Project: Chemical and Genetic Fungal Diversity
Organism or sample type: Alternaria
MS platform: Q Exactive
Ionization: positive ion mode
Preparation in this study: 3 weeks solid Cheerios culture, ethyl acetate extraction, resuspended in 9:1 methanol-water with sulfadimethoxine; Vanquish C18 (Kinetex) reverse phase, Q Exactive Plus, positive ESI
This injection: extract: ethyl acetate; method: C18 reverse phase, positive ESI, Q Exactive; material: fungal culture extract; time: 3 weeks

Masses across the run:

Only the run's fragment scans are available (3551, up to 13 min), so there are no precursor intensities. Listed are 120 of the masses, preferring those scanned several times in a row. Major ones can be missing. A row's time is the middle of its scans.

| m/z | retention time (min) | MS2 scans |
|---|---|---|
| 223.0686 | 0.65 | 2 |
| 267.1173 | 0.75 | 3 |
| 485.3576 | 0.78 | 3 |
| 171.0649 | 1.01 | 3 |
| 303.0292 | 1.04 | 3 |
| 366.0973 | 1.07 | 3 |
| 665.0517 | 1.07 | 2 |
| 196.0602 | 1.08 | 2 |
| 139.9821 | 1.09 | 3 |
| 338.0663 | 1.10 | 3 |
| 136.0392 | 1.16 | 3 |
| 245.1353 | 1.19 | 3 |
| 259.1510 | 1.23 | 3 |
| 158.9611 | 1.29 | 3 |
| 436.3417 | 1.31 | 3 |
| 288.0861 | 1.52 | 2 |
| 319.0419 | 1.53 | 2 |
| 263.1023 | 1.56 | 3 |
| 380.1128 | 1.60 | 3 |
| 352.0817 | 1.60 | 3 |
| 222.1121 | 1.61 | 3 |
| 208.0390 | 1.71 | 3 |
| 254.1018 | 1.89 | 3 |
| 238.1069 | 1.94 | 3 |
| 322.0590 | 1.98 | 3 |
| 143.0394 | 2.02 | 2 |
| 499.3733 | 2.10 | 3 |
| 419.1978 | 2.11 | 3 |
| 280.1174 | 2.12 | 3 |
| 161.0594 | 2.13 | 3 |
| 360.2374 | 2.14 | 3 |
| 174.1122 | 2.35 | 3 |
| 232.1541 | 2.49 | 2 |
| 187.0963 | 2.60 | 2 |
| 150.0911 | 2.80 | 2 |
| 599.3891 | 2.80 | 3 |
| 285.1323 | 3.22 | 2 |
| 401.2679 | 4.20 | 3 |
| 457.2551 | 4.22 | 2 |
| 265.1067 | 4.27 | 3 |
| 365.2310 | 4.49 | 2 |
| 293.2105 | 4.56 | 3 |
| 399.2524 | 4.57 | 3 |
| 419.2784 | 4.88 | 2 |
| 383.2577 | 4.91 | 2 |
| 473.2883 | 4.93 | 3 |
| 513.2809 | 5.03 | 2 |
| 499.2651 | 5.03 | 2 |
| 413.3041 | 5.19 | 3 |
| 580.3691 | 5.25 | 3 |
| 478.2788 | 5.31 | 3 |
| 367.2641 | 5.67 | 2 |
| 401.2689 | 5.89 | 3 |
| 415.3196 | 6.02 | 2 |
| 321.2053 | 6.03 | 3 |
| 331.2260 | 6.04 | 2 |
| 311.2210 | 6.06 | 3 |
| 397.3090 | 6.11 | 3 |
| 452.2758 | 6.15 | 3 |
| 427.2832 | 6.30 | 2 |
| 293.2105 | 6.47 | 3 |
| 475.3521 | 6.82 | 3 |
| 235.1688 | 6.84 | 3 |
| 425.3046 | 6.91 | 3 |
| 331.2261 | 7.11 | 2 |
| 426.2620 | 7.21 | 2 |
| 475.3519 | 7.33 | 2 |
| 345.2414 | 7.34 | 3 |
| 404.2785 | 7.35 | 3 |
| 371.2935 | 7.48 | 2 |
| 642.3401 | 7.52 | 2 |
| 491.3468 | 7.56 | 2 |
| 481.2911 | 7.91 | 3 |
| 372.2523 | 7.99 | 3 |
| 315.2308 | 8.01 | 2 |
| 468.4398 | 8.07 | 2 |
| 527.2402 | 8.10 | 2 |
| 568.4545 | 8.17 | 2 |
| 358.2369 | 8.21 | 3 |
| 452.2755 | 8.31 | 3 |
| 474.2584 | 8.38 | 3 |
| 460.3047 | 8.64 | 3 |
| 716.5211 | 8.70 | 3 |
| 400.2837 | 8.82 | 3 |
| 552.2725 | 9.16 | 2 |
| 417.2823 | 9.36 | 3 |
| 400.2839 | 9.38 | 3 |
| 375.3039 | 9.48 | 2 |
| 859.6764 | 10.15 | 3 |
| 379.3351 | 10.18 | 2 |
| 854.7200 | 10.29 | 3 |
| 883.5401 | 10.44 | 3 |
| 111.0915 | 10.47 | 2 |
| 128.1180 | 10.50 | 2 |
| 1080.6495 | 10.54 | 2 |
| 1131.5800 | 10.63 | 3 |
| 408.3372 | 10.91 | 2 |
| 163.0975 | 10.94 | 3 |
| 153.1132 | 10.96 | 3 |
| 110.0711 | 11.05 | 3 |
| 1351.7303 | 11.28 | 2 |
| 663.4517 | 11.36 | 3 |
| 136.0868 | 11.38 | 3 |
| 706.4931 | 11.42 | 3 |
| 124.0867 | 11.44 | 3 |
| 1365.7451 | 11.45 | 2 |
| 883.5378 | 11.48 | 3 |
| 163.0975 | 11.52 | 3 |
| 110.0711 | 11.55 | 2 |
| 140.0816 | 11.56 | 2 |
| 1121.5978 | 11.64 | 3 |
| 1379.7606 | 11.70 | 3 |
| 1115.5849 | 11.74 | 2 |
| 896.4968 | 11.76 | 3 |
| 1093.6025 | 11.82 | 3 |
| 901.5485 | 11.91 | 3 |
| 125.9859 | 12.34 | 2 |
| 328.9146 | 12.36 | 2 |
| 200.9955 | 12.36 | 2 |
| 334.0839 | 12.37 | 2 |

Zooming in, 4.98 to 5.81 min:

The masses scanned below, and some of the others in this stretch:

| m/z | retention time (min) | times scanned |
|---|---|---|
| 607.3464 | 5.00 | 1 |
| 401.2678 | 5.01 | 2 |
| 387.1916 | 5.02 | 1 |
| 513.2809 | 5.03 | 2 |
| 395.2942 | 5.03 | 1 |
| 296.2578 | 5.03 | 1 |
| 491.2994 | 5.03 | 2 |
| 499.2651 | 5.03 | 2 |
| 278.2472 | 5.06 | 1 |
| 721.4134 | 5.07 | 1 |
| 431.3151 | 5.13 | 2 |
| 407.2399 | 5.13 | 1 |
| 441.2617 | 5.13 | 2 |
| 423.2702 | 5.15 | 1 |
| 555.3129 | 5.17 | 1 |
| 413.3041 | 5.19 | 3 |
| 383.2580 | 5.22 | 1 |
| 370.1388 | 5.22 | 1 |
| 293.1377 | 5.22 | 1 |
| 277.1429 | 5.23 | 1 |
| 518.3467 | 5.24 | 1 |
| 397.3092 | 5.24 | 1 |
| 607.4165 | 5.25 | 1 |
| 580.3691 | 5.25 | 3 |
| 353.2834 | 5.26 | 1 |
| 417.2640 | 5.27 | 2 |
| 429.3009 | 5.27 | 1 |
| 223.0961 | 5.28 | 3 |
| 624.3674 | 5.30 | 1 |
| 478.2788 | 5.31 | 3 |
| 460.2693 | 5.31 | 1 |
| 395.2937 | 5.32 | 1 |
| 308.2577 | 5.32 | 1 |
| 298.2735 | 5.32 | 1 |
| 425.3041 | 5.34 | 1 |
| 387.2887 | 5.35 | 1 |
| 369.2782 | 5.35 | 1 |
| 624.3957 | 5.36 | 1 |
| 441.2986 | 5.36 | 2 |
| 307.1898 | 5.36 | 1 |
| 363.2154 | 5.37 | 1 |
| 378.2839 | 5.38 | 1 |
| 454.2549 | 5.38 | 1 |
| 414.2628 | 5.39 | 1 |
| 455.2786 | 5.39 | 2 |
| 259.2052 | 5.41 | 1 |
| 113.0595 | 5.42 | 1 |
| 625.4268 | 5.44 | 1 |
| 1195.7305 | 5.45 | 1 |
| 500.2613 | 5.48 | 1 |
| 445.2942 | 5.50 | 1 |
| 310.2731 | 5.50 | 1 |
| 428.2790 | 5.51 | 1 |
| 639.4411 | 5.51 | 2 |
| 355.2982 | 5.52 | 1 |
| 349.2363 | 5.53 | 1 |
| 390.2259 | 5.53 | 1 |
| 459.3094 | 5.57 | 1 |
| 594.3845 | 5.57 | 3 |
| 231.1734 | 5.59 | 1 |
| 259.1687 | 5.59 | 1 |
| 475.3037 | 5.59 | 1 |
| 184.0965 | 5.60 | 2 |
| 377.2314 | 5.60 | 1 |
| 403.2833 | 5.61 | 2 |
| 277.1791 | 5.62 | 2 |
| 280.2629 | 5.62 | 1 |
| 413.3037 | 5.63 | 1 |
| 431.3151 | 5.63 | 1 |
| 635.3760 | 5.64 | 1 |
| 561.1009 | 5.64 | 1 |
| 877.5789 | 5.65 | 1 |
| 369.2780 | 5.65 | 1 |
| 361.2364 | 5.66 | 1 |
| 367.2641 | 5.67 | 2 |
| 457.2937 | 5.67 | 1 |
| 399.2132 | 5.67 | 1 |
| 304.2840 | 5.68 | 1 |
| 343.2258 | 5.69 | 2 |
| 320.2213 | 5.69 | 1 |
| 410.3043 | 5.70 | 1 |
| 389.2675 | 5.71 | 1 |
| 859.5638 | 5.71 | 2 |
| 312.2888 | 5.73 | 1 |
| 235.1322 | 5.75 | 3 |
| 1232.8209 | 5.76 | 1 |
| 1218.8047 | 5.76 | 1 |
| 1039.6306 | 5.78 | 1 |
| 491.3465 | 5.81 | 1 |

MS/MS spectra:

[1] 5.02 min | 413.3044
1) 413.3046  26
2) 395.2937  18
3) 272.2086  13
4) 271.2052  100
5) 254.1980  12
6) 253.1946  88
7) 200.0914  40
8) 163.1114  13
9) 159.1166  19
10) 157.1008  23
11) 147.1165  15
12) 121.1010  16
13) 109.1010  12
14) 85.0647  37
The ion is C27H41O3+. Likely class: Steroids and steroid derivatives.
Assigned peaks: 85.0647 = C5H9O+; 109.1010 = C8H13+; 121.1010 = C9H13+; 147.1165 = C11H15+; 157.1008 = C12H13+; 159.1166 = C12H15+; 163.1114 = C11H15O+; 253.1946 = C19H25+; 271.2052 = C19H27O+; 395.2937 = C27H39O2+ (loss of H2O); 413.3046 = precursor

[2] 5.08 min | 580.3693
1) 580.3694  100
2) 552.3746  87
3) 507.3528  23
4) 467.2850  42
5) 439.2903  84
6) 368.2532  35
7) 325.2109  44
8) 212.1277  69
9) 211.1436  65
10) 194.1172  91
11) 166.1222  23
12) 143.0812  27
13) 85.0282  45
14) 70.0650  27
C29H50N5O7+; most likely C29H49N5O7 as [M+H]+. No structure assigned. Likely class: Peptidomimetics.
Assigned peaks: 70.0650 = C4H8N+; 85.0282 = C4H5O2+; 143.0812 = C6H11N2O2+; 166.1222 = C10H16NO+; 194.1172 = C11H16NO2+; 211.1436 = C11H19N2O2+; 212.1277 = C11H18NO3+; 325.2109 = C17H29N2O4+; 368.2532 = C19H34N3O4+; 439.2903 = C22H39N4O5+; 467.2850 = C23H39N4O6+; 507.3528 = C27H47N4O5+ (loss of C2H3NO2); 552.3746 = C28H50N5O6+ (loss of CO); 580.3694 = precursor

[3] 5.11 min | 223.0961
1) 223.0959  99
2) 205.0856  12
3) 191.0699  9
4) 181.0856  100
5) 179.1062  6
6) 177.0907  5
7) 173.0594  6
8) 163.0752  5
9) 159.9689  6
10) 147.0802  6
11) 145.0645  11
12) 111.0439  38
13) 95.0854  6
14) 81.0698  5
The ion is C12H15O4+.
Assigned peaks: 81.0698 = C6H9+; 95.0854 = C7H11+; 111.0439 = C6H7O2+; 145.0645 = C10H9O+ (loss of C2H6O3); 147.0802 = C10H11O+ (loss of C2H4O3); 163.0752 = C10H11O2+ (loss of C2H4O2); 173.0594 = C11H9O2+; 177.0907 = C11H13O2+ (loss of CH2O2); 179.1062 = C11H15O2+ (loss of CO2); 181.0856 = C10H13O3+ (loss of C2H2O); 191.0699 = C11H11O3+ (loss of CH4O); 205.0856 = C12H13O3+ (loss of H2O); 223.0959 = precursor

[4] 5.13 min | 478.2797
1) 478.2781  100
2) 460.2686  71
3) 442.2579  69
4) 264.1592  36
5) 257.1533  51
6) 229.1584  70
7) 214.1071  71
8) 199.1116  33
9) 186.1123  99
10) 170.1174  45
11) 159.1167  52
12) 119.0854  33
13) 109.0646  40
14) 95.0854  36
The ion is C26H40NO7+.
Assigned peaks: 95.0854 = C7H11+; 109.0646 = C7H9O+; 119.0854 = C9H11+; 159.1167 = C12H15+; 170.1174 = C9H16NO2+; 186.1123 = C9H16NO3+; 199.1116 = C14H15O+; 214.1071 = C10H16NO4+; 229.1584 = C16H21O+; 257.1533 = C17H21O2+; 264.1592 = C15H22NO3+; 442.2579 = C26H36NO5+ (loss of 2 H2O); 460.2686 = C26H38NO6+ (loss of H2O); 478.2781 = precursor

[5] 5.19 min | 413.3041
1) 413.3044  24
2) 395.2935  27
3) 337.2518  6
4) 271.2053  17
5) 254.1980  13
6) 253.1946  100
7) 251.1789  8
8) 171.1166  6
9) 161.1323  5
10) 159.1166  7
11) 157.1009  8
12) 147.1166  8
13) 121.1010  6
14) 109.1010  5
The ion is C27H41O3+. Likely class: Steroids and steroid derivatives.
Assigned peaks: 109.1010 = C8H13+; 121.1010 = C9H13+; 147.1166 = C11H15+; 157.1009 = C12H13+; 159.1166 = C12H15+; 161.1323 = C12H17+; 171.1166 = C13H15+; 251.1789 = C19H23+; 253.1946 = C19H25+; 271.2053 = C19H27O+; 337.2518 = C24H33O+ (loss of C3H8O2); 395.2935 = C27H39O2+ (loss of H2O); 413.3044 = precursor

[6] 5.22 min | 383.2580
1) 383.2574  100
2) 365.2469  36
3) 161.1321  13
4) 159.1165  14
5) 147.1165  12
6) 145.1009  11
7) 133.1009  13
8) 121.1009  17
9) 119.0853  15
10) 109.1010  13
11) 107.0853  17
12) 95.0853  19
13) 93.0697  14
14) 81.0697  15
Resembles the [M+H-H2O]+ spectrum of terpestacin (CC1=CCC2(C)C(=O)C(O)=C(C(C)CO)C2CC=C(C)C(O)CCC(C)=CCC1, m/z 385.2737); the precursor differs by -H2. That gives C25H35O3+. The scaffold is a hypothesis.
Assigned peaks: 81.0697 = C6H9+; 93.0697 = C7H9+; 95.0853 = C7H11+; 107.0853 = C8H11+; 109.1010 = C8H13+; 119.0853 = C9H11+; 121.1009 = C9H13+; 133.1009 = C10H13+; 145.1009 = C11H13+; 147.1165 = C11H15+; 159.1165 = C12H15+; 161.1321 = C12H17+; 365.2469 = C25H33O2+ (loss of H2O); 383.2574 = precursor

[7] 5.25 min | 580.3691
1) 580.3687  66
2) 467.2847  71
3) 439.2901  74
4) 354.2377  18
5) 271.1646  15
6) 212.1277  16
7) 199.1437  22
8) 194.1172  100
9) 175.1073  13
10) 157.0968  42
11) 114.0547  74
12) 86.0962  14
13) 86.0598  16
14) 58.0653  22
[M+H]+ of destruxin B2 (C29H49N5O7); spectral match. CC(C)CC1OC(=O)CCNC(=O)C(C)N(C)C(=O)C(C(C)C)N(C)C(=O)C(C(C)C)NC(=O)C2CCCN2C1=O No standard was run, so an isomer is possible. Class: Organic acids and derivatives > Peptidomimetics.
Assigned peaks: 58.0653 = C3H8N+; 86.0598 = C4H8NO+; 86.0962 = C5H12N+; 114.0547 = C5H8NO2+; 157.0968 = C7H13N2O2+; 175.1073 = C7H15N2O3+; 194.1172 = C11H16NO2+; 199.1437 = C10H19N2O2+; 212.1277 = C11H18NO3+; 271.1646 = C13H23N2O4+; 354.2377 = C18H32N3O4+; 439.2901 = C22H39N4O5+; 467.2847 = C23H39N4O6+; 580.3687 = precursor

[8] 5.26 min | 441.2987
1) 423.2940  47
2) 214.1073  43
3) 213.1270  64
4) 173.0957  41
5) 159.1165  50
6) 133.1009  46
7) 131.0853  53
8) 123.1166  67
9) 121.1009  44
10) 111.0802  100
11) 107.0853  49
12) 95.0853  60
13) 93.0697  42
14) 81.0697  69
The ion is C28H41O4+.
Assigned peaks: 81.0697 = C6H9+; 93.0697 = C7H9+; 95.0853 = C7H11+; 107.0853 = C8H11+; 111.0802 = C7H11O+; 121.1009 = C9H13+; 123.1166 = C9H15+; 131.0853 = C10H11+; 133.1009 = C10H13+; 159.1165 = C12H15+; 173.0957 = C12H13O+; 213.1270 = C15H17O+
Possible structures for C28H40O4 [M+H]+ (probability): CC=CC1OC(CC=CC=CCC(C)C=C(C=CC2CC=CC(=O)O2)CC)CC(O)C1C (6%); Ratjadone D, CC=CC1OC(CC=CC=CCC(C=C(C)C=CC2CC=CC(=O)O2)CC)CC(O)C1C (5%); COC(=O)C=CC(C)=CC=CC=C(C)C=CC=C(C)C=CC1(O)C(C)(C)CCCC1(C)O (5%); something else (84%)

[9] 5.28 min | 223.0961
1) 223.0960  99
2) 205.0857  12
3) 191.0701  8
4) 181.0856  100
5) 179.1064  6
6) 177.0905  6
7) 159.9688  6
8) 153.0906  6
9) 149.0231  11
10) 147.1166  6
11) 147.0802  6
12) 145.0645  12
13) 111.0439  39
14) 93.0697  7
The ion is C12H15O4+.
Assigned peaks: 93.0697 = C7H9+; 111.0439 = C6H7O2+; 145.0645 = C10H9O+ (loss of C2H6O3); 147.0802 = C10H11O+ (loss of C2H4O3); 149.0231 = C8H5O3+ (loss of C4H10O); 153.0906 = C9H13O2+ (loss of C3H2O2); 177.0905 = C11H13O2+ (loss of CH2O2); 179.1064 = C11H15O2+ (loss of CO2); 181.0856 = C10H13O3+ (loss of C2H2O); 191.0701 = C11H11O3+ (loss of CH4O); 205.0857 = C12H13O3+ (loss of H2O); 223.0960 = precursor

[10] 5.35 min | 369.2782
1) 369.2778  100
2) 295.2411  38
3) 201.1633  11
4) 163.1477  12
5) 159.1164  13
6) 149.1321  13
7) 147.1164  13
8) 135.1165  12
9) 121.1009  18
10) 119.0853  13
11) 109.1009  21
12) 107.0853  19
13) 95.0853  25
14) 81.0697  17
The ion is C25H37O2+.
Assigned peaks: 81.0697 = C6H9+; 95.0853 = C7H11+; 107.0853 = C8H11+; 109.1009 = C8H13+; 119.0853 = C9H11+; 121.1009 = C9H13+; 135.1165 = C10H15+; 147.1164 = C11H15+; 149.1321 = C11H17+; 159.1164 = C12H15+; 163.1477 = C12H19+; 201.1633 = C15H21+; 295.2411 = C22H31+ (loss of C3H6O2); 369.2778 = precursor

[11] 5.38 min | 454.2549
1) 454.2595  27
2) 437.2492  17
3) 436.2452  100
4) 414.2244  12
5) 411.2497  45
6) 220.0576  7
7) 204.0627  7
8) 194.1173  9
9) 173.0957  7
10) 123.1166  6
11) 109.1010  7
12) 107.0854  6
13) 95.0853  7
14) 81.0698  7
C25H37NNaO5+; most likely C25H37NO5 as [M+Na]+. No structure assigned.
Assigned peaks: 81.0698 = C6H9+; 95.0853 = C7H11+; 107.0854 = C8H11+; 109.1010 = C8H13+; 123.1166 = C9H15+; 173.0957 = C12H13O+; 194.1173 = C11H16NO2+; 204.0627 = C9H11NNaO3+; 220.0576 = C9H11NNaO4+; 411.2497 = C24H36NaO4+ (loss of HNCO); 414.2244 = C22H33NNaO5+ (loss of C3H4); 436.2452 = C25H35NNaO4+ (loss of H2O); 454.2595 = precursor

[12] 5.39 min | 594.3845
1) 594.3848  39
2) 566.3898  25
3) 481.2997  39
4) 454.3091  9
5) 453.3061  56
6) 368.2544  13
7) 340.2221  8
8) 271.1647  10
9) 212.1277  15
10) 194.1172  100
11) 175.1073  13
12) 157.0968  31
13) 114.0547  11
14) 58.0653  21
The ion is C30H52N5O7+. Likely class: Peptidomimetics.
Assigned peaks: 58.0653 = C3H8N+; 114.0547 = C5H8NO2+; 157.0968 = C7H13N2O2+; 175.1073 = C7H15N2O3+; 194.1172 = C11H16NO2+; 212.1277 = C11H18NO3+; 271.1647 = C13H23N2O4+; 340.2221 = C17H30N3O4+; 368.2544 = C19H34N3O4+; 453.3061 = C23H41N4O5+; 481.2997 = C24H41N4O6+; 566.3898 = C29H52N5O6+ (loss of CO); 594.3848 = precursor

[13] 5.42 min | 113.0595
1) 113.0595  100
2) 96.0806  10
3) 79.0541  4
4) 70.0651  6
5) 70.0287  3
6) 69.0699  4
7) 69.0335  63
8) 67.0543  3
The ion is C6H9O2+.
Assigned peaks: 67.0543 = C5H7+ (loss of CH2O2); 69.0335 = C4H5O+ (loss of C2H4O); 69.0699 = C5H9+ (loss of CO2); 113.0595 = precursor
Possible structures for C6H10O3 [M+H-H2O]+ (probability): (Hydroxyethyl)methacrylate, C=C(C)C(=O)OCCO (39%); something else (61%)

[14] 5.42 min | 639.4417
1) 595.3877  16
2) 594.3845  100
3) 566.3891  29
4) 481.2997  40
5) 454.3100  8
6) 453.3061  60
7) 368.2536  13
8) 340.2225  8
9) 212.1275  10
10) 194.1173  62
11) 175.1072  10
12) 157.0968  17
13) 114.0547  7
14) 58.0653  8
Ion formula probably C32H59N6O7+.
Assigned peaks: 58.0653 = C3H8N+; 114.0547 = C5H8NO2+; 157.0968 = C7H13N2O2+; 175.1072 = C7H15N2O3+; 194.1173 = C11H16NO2+; 212.1275 = C11H18NO3+; 340.2225 = C17H30N3O4+; 368.2536 = C19H34N3O4+; 453.3061 = C23H41N4O5+; 481.2997 = C24H41N4O6+; 566.3891 = C29H52N5O6+ (loss of C3H7NO); 594.3845 = C30H52N5O7+ (loss of C2H7N)

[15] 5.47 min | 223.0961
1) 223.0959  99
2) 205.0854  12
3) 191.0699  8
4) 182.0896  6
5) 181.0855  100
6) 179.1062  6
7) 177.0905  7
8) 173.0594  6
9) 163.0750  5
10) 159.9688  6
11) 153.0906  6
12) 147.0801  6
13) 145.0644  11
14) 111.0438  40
The ion is C12H15O4+.
Assigned peaks: 111.0438 = C6H7O2+; 145.0644 = C10H9O+ (loss of C2H6O3); 147.0801 = C10H11O+ (loss of C2H4O3); 153.0906 = C9H13O2+ (loss of C3H2O2); 163.0750 = C10H11O2+ (loss of C2H4O2); 173.0594 = C11H9O2+; 177.0905 = C11H13O2+ (loss of CH2O2); 179.1062 = C11H15O2+ (loss of CO2); 181.0855 = C10H13O3+ (loss of C2H2O); 191.0699 = C11H11O3+ (loss of CH4O); 205.0854 = C12H13O3+ (loss of H2O); 223.0959 = precursor

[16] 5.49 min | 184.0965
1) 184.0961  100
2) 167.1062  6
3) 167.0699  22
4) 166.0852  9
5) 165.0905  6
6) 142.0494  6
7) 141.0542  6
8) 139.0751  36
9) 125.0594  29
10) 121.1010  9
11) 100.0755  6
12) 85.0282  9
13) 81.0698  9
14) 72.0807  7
C9H14NO3+; most likely C9H13NO3 as [M+H]+. No structure assigned.
Assigned peaks: 72.0807 = C4H10N+; 81.0698 = C6H9+; 85.0282 = C4H5O2+ (loss of C5H9NO); 100.0755 = C5H10NO+ (loss of C4H4O2); 125.0594 = C7H9O2+ (loss of C2H5NO); 139.0751 = C8H11O2+ (loss of CH3NO); 141.0542 = C7H9O3+ (loss of C2H5N); 142.0494 = C6H8NO3+ (loss of C3H6); 166.0852 = C9H12NO2+ (loss of H2O); 167.0699 = C9H11O3+ (loss of NH3); 184.0961 = precursor
Possible structures for C9H13NO3 [M+H]+ (probability): 3-Aipta, CC(=O)C1=C(O)C(C(C)C)NC1=O (20%); something else (80%)

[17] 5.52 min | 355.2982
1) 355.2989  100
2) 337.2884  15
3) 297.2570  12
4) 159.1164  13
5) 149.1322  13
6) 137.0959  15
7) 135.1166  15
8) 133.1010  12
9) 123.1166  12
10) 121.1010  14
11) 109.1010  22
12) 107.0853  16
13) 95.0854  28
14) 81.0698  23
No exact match. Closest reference: a known compound, CC(C=O)=CCCC(C)C1CCC(C)C12CC=C(C)C(O)C2 ([M+H-H2O]+ 287.2369), shifted by +68.0626 (+C5H8). That gives C25H39O+. Treat the relationship as a lead only.
Assigned peaks: 81.0698 = C6H9+; 95.0854 = C7H11+; 107.0853 = C8H11+; 109.1010 = C8H13+; 121.1010 = C9H13+; 123.1166 = C9H15+; 133.1010 = C10H13+; 135.1166 = C10H15+; 149.1322 = C11H17+; 159.1164 = C12H15+; 297.2570 = C22H33+ (loss of C3H6O); 337.2884 = C25H37+ (loss of H2O); 355.2989 = precursor

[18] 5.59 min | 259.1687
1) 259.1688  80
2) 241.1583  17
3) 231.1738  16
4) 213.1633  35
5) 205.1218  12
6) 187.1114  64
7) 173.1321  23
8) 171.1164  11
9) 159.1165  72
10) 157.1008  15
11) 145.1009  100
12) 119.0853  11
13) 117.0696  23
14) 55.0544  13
The ion is C17H23O2+.
Assigned peaks: 55.0544 = C4H7+; 117.0696 = C9H9+; 119.0853 = C9H11+; 145.1009 = C11H13+; 157.1008 = C12H13+; 159.1165 = C12H15+; 171.1164 = C13H15+ (loss of C4H8O2); 173.1321 = C13H17+ (loss of C4H6O2); 187.1114 = C13H15O+ (loss of C4H8O); 205.1218 = C13H17O2+ (loss of C4H6); 213.1633 = C16H21+ (loss of CH2O2); 231.1738 = C16H23O+ (loss of CO); 241.1583 = C17H21O+ (loss of H2O); 259.1688 = precursor

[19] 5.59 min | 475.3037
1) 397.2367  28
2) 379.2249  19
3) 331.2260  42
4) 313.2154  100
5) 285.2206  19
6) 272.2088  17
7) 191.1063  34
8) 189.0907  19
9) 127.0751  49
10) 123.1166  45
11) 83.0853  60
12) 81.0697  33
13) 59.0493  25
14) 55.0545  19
The ion is C28H43O6+.
Assigned peaks: 55.0545 = C4H7+; 59.0493 = C3H7O+; 81.0697 = C6H9+; 83.0853 = C6H11+; 123.1166 = C9H15+; 127.0751 = C7H11O2+; 189.0907 = C12H13O2+; 191.1063 = C12H15O2+; 285.2206 = C20H29O+; 313.2154 = C21H29O2+; 331.2260 = C21H31O3+; 379.2249 = C25H31O3+; 397.2367 = C25H33O4+

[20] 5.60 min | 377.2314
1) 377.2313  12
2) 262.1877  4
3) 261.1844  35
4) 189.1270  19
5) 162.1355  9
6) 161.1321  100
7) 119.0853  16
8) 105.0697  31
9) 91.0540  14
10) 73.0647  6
The ion is C22H33O5+. Likely class: Prenol lipids.
Assigned peaks: 73.0647 = C4H9O+; 91.0540 = C7H7+; 105.0697 = C8H9+; 119.0853 = C9H11+; 161.1321 = C12H17+; 189.1270 = C13H17O+; 261.1844 = C17H25O2+; 377.2313 = precursor

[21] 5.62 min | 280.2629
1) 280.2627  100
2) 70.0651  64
The ion is C18H34NO+.
Assigned peaks: 70.0651 = C4H8N+; 280.2627 = precursor

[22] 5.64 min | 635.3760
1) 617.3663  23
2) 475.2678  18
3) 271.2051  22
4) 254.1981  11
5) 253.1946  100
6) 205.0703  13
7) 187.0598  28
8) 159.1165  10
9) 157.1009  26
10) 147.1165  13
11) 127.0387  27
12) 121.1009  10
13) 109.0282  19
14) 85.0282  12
C35H55O10+; most likely C35H54O10 as [M+H]+. No structure assigned. Likely class: Steroids and steroid derivatives.
Assigned peaks: 85.0282 = C4H5O2+; 109.0282 = C6H5O2+; 121.1009 = C9H13+; 127.0387 = C6H7O3+; 147.1165 = C11H15+; 157.1009 = C12H13+; 159.1165 = C12H15+; 187.0598 = C8H11O5+; 205.0703 = C8H13O6+; 253.1946 = C19H25+; 271.2051 = C19H27O+; 475.2678 = C27H39O7+; 617.3663 = C35H53O9+ (loss of H2O)

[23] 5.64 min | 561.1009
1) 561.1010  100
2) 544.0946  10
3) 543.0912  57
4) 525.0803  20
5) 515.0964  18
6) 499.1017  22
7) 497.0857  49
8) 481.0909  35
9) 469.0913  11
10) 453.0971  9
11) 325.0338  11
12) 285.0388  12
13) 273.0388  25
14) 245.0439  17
C29H21O12+; most likely C29H20O12 as [M+H]+. No structure assigned.
Assigned peaks: 245.0439 = C13H9O5+; 273.0388 = C14H9O6+; 285.0388 = C15H9O6+; 325.0338 = C17H9O7+; 453.0971 = C27H17O7+; 469.0913 = C27H17O8+ (loss of C2H4O4); 481.0909 = C28H17O8+ (loss of CH4O4); 497.0857 = C28H17O9+ (loss of CH2O2 + H2O); 499.1017 = C28H19O9+ (loss of CH2O3); 515.0964 = C28H19O10+ (loss of CH2O2); 525.0803 = C29H17O10+ (loss of 2 H2O); 543.0912 = C29H19O11+ (loss of H2O); 561.1010 = precursor
Possible structures for C29H20O12 [M+H]+ (probability): Alternarlactone B, COc1cc(O)c2c(c1)C1=CC(=O)C3(O)Oc4c(O)cc5oc(=O)c6c(O)cc(OC)cc6c5c4C3C1(C)OC2=O (13%); Verrulactone E, COc1cc(O)c2c(c1)C1=CC(=O)C3(O)c4c(OC)cc(O)c5c(=O)oc6cc(O)c(O)c(c6c45)C3C1(C)OC2=O (10%); something else (77%)

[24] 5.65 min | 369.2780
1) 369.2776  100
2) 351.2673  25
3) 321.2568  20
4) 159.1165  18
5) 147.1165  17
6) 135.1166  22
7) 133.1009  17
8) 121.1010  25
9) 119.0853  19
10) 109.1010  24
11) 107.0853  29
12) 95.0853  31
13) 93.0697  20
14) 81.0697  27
The ion is C25H37O2+.
Assigned peaks: 81.0697 = C6H9+; 93.0697 = C7H9+; 95.0853 = C7H11+; 107.0853 = C8H11+; 109.1010 = C8H13+; 119.0853 = C9H11+; 121.1010 = C9H13+; 133.1009 = C10H13+; 135.1166 = C10H15+; 147.1165 = C11H15+; 159.1165 = C12H15+; 321.2568 = C24H33+ (loss of CH4O2); 351.2673 = C25H35O+ (loss of H2O); 369.2776 = precursor

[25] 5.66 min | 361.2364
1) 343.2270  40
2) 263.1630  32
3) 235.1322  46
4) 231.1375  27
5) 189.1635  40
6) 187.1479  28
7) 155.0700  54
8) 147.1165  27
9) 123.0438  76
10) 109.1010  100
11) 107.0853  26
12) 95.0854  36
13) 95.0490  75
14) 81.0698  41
The ion is C22H33O4+. Likely class: Prenol lipids.
Assigned peaks: 81.0698 = C6H9+; 95.0490 = C6H7O+; 95.0854 = C7H11+; 107.0853 = C8H11+; 109.1010 = C8H13+; 123.0438 = C7H7O2+; 147.1165 = C11H15+; 155.0700 = C8H11O3+; 187.1479 = C14H19+; 189.1635 = C14H21+; 231.1375 = C15H19O2+; 235.1322 = C14H19O3+; 263.1630 = C16H23O3+ (loss of C6H10O); 343.2270 = C22H31O3+ (loss of H2O)

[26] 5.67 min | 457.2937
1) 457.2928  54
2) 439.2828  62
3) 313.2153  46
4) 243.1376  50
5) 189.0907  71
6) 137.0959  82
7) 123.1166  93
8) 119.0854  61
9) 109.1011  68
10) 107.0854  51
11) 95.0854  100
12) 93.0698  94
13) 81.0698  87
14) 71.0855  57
The ion is C28H41O5+.
Assigned peaks: 71.0855 = C5H11+; 81.0698 = C6H9+; 93.0698 = C7H9+; 95.0854 = C7H11+; 107.0854 = C8H11+; 109.1011 = C8H13+; 119.0854 = C9H11+; 123.1166 = C9H15+; 137.0959 = C9H13O+; 189.0907 = C12H13O2+; 243.1376 = C16H19O2+; 313.2153 = C21H29O2+; 439.2828 = C28H39O4+ (loss of H2O); 457.2928 = precursor

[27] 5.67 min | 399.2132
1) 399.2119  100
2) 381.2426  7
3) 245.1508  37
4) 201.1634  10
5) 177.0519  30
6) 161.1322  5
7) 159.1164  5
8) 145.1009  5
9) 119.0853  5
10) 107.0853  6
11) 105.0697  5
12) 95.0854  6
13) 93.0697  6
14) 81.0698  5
C22H32NaO5+; most likely C22H32O5 as [M+Na]+. No structure assigned.
Assigned peaks: 81.0698 = C6H9+; 93.0697 = C7H9+; 95.0854 = C7H11+; 105.0697 = C8H9+; 107.0853 = C8H11+; 119.0853 = C9H11+; 145.1009 = C11H13+; 159.1164 = C12H15+; 161.1322 = C12H17+; 177.0519 = C8H10NaO3+; 201.1634 = C15H21+; 245.1508 = C14H22NaO2+; 399.2119 = precursor

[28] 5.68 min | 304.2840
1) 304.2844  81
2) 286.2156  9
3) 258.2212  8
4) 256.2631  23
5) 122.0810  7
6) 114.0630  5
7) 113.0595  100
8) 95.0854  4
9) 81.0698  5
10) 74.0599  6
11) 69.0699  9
The ion is C17H38NO3+. Likely class: Organonitrogen compounds.
Assigned peaks: 69.0699 = C5H9+; 74.0599 = C3H8NO+; 81.0698 = C6H9+; 95.0854 = C7H11+; 113.0595 = C6H9O2+; 122.0810 = C4H12NO3+; 256.2631 = C16H34NO+ (loss of CH4O2); 304.2844 = precursor

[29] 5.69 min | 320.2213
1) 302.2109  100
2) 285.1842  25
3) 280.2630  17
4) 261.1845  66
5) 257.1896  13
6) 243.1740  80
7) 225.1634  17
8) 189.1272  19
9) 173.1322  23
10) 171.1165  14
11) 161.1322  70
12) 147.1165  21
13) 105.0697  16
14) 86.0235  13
The ion is C19H30NO3+.
Assigned peaks: 86.0235 = C3H4NO2+; 105.0697 = C8H9+; 147.1165 = C11H15+; 161.1322 = C12H17+; 171.1165 = C13H15+; 173.1322 = C13H17+; 189.1272 = C13H17O+; 225.1634 = C17H21+; 243.1740 = C17H23O+ (loss of C2H7NO2); 257.1896 = C18H25O+ (loss of CH5NO2); 261.1845 = C17H25O2+ (loss of C2H5NO); 285.1842 = C19H25O2+ (loss of H2O + NH3); 302.2109 = C19H28NO2+ (loss of H2O)

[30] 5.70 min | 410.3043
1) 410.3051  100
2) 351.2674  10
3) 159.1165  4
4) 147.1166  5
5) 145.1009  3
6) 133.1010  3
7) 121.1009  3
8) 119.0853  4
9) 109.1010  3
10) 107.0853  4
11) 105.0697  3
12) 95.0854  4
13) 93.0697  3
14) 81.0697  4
The ion is C27H40NO2+.
Assigned peaks: 81.0697 = C6H9+; 93.0697 = C7H9+; 95.0854 = C7H11+; 105.0697 = C8H9+; 107.0853 = C8H11+; 109.1010 = C8H13+; 119.0853 = C9H11+; 121.1009 = C9H13+; 133.1010 = C10H13+; 145.1009 = C11H13+; 147.1166 = C11H15+; 159.1165 = C12H15+; 351.2674 = C25H35O+ (loss of C2H5NO); 410.3051 = precursor

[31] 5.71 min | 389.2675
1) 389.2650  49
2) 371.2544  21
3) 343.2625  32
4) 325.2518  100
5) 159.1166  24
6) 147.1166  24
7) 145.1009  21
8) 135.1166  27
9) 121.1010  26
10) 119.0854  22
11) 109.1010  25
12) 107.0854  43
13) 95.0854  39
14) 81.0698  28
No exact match. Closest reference: a known compound, C=C1CCC2C(C)(C(=O)O)CCCC2(C)C1CCC(=CCO)CO ([M+H-H2O]+ 319.2268), shifted by +70.0419 (+C4H6O). Ion formula C24H37O4+. The link is tentative.
Assigned peaks: 81.0698 = C6H9+; 95.0854 = C7H11+; 107.0854 = C8H11+; 109.1010 = C8H13+; 119.0854 = C9H11+; 121.1010 = C9H13+; 135.1166 = C10H15+; 145.1009 = C11H13+; 147.1166 = C11H15+; 159.1166 = C12H15+; 325.2518 = C23H33O+ (loss of CH2O2 + H2O); 343.2625 = C23H35O2+ (loss of CH2O2); 389.2650 = precursor

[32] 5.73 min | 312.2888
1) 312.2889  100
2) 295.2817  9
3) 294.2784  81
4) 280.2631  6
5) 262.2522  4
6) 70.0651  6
C19H38NO2+; most likely C19H37NO2 as [M+H]+. No structure assigned.
Assigned peaks: 70.0651 = C4H8N+; 262.2522 = C18H32N+; 280.2631 = C18H34NO+ (loss of CH4O); 294.2784 = C19H36NO+ (loss of H2O); 312.2889 = precursor

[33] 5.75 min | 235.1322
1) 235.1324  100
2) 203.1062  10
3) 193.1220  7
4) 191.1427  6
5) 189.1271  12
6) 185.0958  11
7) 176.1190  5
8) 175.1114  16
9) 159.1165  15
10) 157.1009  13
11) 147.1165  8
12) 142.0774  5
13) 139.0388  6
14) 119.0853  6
The ion is C14H19O3+. Likely class: Pyrans.
Assigned peaks: 119.0853 = C9H11+; 139.0388 = C7H7O3+ (loss of C7H12); 142.0774 = C11H10+•; 147.1165 = C11H15+ (loss of C3H4O3); 157.1009 = C12H13+ (loss of C2H6O3); 159.1165 = C12H15+ (loss of C2H4O3); 175.1114 = C12H15O+ (loss of C2H4O2); 176.1190 = C12H16O+•; 185.0958 = C13H13O+; 189.1271 = C13H17O+ (loss of CH2O2); 191.1427 = C13H19O+ (loss of CO2); 193.1220 = C12H17O2+ (loss of C2H2O); 203.1062 = C13H15O2+ (loss of CH4O); 235.1324 = precursor

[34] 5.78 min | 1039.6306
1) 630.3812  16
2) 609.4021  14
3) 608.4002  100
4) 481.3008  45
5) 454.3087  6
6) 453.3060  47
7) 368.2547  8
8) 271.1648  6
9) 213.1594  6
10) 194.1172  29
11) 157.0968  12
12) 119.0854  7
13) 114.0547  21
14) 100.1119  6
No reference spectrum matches. No formula scored well. By mass alone: 157.0968 C7H13N2O2+, 119.0854 C9H11+, 114.0547 C5H8NO2+, 100.1119 C6H14N+.

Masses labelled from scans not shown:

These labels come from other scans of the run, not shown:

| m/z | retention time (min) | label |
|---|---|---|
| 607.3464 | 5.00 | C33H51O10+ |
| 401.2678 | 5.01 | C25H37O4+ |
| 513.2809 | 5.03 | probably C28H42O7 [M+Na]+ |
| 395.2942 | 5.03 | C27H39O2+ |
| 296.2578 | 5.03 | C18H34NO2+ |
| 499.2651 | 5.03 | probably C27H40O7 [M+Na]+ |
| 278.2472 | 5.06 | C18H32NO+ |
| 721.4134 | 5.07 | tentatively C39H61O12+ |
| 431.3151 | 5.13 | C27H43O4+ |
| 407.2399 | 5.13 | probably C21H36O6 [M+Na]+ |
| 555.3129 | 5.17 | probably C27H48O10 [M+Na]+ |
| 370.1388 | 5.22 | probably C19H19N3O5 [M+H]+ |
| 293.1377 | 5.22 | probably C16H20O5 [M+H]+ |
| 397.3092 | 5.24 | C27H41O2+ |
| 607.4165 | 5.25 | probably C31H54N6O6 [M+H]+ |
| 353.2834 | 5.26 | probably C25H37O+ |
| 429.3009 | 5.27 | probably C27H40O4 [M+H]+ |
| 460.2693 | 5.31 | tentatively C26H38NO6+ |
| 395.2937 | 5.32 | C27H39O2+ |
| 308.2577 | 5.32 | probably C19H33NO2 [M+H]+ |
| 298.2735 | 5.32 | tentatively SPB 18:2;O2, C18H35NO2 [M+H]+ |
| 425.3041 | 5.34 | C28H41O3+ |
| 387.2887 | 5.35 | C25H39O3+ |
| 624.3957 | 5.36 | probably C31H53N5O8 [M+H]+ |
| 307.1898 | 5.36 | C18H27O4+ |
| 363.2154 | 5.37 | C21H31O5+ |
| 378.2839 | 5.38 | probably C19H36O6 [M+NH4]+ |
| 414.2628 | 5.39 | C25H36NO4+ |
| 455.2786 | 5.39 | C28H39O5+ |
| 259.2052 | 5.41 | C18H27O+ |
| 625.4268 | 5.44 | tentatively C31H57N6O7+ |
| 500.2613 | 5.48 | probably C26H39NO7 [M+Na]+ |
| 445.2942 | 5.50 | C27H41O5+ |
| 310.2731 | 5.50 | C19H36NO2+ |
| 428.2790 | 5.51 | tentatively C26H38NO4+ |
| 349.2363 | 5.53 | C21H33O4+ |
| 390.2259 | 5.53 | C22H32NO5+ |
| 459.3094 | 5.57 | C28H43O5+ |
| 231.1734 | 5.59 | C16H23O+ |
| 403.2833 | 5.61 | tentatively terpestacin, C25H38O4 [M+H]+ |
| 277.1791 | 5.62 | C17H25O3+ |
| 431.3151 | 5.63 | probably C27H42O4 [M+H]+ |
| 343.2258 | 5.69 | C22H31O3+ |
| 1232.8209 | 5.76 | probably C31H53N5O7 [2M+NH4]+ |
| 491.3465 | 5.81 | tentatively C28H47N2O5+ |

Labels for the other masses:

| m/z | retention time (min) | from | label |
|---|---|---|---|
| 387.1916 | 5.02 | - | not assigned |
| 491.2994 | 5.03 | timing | probably [M+H]+ of the molecule that gives 513.2809 (C28H42O7) |
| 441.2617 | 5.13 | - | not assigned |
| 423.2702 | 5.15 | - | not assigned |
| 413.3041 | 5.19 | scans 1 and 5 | C27H41O3+ |
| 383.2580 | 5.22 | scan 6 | C25H35O3+ |
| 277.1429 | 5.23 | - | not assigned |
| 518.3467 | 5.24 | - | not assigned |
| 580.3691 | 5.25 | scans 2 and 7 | putatively destruxin B2, C29H49N5O7 [M+H]+ |
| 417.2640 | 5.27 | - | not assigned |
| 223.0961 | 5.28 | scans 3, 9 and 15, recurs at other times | C12H15O4+ (perhaps background, or a peak's tail) |
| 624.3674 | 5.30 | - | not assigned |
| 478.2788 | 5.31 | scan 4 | C26H40NO7+ |
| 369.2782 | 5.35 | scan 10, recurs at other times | C25H37O2+ (perhaps background, or a peak's tail) |
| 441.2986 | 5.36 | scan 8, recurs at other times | C28H41O4+ (perhaps background, or a peak's tail) |
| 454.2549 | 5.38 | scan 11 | probably C25H37NO5 [M+Na]+ |
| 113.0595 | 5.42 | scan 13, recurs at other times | C6H9O2+ (perhaps background, or a peak's tail) |
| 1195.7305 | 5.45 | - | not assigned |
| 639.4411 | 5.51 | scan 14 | tentatively C32H59N6O7+ |
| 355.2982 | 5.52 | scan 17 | C25H39O+ |
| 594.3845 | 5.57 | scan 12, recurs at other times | C30H52N5O7+ (perhaps background, or a peak's tail) |
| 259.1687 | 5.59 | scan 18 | C17H23O2+ |
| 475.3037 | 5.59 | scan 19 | C28H43O6+ |
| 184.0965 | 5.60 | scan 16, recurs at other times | probably C9H13NO3 [M+H]+ (perhaps background, or a peak's tail) |
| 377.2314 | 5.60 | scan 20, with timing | probably [M+H]+ of the molecule that gives 399.2132 (C22H32O5) |
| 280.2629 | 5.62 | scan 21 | C18H34NO+ |
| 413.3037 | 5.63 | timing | probably [M+H-H2O]+ of the molecule that gives 431.3151 (C27H42O4) |
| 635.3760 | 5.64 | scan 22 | probably C35H54O10 [M+H]+ |
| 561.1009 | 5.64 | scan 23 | probably C29H20O12 [M+H]+ |
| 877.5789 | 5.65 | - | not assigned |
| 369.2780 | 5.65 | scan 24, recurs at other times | C25H37O2+ (perhaps background, or a peak's tail) |
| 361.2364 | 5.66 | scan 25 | C22H33O4+ |
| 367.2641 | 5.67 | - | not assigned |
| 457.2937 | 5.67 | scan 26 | C28H41O5+ |
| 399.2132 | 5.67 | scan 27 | probably C22H32O5 [M+Na]+ |
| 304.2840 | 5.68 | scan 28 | C17H38NO3+ |
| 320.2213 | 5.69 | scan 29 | C19H30NO3+ |
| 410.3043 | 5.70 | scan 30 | C27H40NO2+ |
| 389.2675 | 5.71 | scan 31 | C24H37O4+ |
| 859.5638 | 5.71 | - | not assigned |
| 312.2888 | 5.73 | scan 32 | probably C19H37NO2 [M+H]+ |
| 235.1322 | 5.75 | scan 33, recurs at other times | C14H19O3+ (perhaps background, or a peak's tail) |
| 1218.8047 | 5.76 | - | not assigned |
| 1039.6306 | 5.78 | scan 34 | not assigned |

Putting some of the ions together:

- At 5.03 min, 2 masses probably come from one molecule, C28H42O7: 513.2809 [M+Na]+ and 491.2994 [M+H]+.
- At 5.63 min, 2 masses probably come from one molecule, C27H42O4: 431.3151 [M+H]+ and 413.3037 [M+H-H2O]+.
- At 5.67 min, 2 masses probably come from one molecule, C22H32O5: 399.2132 [M+Na]+ and 377.2314 [M+H]+.